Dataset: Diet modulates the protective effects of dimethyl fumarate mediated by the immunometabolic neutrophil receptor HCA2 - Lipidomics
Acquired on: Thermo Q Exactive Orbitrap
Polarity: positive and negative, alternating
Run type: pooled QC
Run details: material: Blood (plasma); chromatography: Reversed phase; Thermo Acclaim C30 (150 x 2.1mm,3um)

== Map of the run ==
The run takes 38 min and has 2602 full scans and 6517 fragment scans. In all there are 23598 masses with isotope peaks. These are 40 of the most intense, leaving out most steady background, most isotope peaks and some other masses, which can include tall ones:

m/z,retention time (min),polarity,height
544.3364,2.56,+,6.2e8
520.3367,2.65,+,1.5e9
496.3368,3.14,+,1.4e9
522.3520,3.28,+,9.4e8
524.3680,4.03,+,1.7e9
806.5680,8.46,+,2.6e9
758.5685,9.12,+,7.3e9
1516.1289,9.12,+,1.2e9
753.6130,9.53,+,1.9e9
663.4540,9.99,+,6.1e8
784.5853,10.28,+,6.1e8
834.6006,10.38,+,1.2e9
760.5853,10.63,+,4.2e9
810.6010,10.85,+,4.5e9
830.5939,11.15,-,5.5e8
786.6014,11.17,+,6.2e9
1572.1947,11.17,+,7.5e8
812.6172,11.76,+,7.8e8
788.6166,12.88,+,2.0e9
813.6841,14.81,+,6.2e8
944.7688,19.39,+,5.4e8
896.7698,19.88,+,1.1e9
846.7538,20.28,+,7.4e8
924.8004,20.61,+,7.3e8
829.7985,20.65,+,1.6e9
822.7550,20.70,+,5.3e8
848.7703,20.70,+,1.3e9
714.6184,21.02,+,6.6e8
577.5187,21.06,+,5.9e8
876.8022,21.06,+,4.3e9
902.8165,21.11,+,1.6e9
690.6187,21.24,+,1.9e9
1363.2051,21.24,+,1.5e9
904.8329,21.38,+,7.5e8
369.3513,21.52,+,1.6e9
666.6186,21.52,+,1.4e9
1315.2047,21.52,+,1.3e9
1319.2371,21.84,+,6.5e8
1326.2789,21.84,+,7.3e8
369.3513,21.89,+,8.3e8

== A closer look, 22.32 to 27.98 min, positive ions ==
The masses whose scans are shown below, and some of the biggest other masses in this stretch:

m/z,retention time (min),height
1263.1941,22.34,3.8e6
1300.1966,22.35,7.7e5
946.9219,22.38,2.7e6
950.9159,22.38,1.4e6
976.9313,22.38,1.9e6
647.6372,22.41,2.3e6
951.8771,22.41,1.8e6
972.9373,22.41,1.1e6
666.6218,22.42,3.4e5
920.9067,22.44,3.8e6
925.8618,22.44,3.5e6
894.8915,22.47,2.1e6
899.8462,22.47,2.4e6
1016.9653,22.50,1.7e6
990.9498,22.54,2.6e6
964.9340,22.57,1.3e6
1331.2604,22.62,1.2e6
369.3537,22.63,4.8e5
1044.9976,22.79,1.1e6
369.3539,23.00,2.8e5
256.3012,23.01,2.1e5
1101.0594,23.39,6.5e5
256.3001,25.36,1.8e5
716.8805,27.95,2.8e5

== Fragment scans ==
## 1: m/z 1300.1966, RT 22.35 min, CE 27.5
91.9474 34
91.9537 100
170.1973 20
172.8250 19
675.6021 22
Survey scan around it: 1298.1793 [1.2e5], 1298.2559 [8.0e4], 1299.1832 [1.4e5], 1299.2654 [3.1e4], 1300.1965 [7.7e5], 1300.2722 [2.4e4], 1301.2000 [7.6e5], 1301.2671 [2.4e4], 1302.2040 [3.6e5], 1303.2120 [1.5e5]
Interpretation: Best ion formula, uncertain: C88H156NaO4+. Another ion of the same compound would help confirm this. Much of the strong signal is not assigned to this ion.

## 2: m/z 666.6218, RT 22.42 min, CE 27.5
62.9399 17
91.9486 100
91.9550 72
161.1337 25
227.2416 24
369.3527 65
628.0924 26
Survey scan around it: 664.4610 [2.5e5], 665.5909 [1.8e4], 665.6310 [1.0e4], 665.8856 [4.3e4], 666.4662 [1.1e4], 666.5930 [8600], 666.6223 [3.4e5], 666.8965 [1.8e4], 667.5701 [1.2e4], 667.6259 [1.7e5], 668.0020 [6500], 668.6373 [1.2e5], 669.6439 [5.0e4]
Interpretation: Assigned product ions: 369.3527 C27H45+, 161.1337 C12H17+. cholesteryl ester; CE 18:2; C45H76O2; [M+NH4]+.

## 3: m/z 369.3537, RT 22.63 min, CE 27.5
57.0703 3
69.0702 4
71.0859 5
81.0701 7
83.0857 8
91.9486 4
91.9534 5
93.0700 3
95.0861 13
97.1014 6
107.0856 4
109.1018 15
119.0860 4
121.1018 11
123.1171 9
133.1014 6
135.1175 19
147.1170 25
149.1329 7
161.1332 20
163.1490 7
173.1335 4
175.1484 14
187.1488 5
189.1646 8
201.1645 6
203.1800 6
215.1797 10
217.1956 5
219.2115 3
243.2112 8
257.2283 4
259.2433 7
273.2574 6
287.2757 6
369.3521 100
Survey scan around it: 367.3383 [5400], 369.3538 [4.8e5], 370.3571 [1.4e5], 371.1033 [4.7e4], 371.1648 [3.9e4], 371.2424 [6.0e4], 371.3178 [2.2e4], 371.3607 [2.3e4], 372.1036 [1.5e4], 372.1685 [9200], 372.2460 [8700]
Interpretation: Ion formula C27H45+; adduct and structure open. Confidence 1.00. Likely class: Steroids and steroid derivatives.

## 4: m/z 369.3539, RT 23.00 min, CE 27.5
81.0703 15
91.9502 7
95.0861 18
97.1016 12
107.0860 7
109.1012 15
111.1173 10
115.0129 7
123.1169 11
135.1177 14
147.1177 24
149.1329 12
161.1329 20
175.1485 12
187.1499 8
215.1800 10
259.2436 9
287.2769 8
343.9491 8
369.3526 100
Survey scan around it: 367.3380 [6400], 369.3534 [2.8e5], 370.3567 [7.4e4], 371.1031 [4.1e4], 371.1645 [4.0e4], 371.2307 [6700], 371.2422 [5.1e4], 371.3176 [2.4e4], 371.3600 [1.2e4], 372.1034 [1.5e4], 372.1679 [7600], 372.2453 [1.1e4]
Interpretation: Ion formula C27H45+; adduct and structure open. Confidence 1.00. Likely class: Steroids and steroid derivatives.

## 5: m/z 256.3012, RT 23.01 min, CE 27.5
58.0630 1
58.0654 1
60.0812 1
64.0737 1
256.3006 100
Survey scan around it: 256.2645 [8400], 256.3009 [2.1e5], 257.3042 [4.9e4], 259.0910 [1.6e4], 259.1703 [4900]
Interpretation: C17H38N+; most likely C17H38N as [M]+. No structure assigned. Confidence 0.96. Likely class: Organonitrogen compounds.

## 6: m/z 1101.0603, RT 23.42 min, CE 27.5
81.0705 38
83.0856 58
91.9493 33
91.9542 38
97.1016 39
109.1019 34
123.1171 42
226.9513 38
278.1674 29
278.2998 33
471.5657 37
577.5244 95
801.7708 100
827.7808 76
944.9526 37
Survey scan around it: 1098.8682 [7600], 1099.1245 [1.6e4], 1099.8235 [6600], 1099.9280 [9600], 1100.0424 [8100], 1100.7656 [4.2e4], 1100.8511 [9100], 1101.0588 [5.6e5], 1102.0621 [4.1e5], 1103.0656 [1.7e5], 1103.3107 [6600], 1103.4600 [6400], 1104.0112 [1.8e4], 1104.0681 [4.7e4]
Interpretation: Peaks explained: 801.7708 C53H101O4+, 83.0856 C6H11+. Ion formula C71H138NO6+; adduct and structure open. Confidence 1.00. Likely class: Glycerolipids.

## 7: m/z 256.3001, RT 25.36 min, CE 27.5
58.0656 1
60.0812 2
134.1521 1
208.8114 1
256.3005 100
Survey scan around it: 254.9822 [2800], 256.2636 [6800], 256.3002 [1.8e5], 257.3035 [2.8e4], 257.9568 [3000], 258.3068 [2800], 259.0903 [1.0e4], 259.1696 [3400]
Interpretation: Ion formula C17H38N+; adduct and structure open. Confidence 1.00. Likely class: Organonitrogen compounds.

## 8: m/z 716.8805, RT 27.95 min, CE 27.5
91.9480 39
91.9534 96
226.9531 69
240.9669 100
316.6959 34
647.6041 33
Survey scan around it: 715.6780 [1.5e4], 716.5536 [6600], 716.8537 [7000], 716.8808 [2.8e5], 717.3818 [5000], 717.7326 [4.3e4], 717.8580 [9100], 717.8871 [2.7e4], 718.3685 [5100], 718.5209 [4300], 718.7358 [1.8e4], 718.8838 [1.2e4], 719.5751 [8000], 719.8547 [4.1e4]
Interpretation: Probably not a sample metabolite as such: salt cluster ion, C11H12O20Na11+. Confidence 0.66.

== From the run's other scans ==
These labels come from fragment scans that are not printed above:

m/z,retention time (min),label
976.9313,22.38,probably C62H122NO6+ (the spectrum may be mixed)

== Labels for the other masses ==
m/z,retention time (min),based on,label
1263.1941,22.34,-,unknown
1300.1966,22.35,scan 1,tentatively C88H156NaO4+ (the spectrum may be mixed)
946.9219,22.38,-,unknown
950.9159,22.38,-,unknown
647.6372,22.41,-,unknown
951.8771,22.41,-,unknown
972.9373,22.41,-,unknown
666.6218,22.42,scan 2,"CE 18:2, C45H76O2 [M+NH4]+"
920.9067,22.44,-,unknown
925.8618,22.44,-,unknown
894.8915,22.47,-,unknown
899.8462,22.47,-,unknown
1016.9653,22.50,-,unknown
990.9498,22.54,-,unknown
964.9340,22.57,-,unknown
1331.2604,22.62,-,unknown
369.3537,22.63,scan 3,C27H45+
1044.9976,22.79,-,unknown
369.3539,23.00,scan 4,C27H45+
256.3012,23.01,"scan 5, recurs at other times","probably C17H38N [M]+ (perhaps background, or a peak's tail)"
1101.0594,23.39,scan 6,C71H138NO6+
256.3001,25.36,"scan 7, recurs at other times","C17H38N+ (perhaps background, or a peak's tail)"
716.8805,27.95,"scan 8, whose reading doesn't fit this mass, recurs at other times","unknown (perhaps background, or a peak's tail)"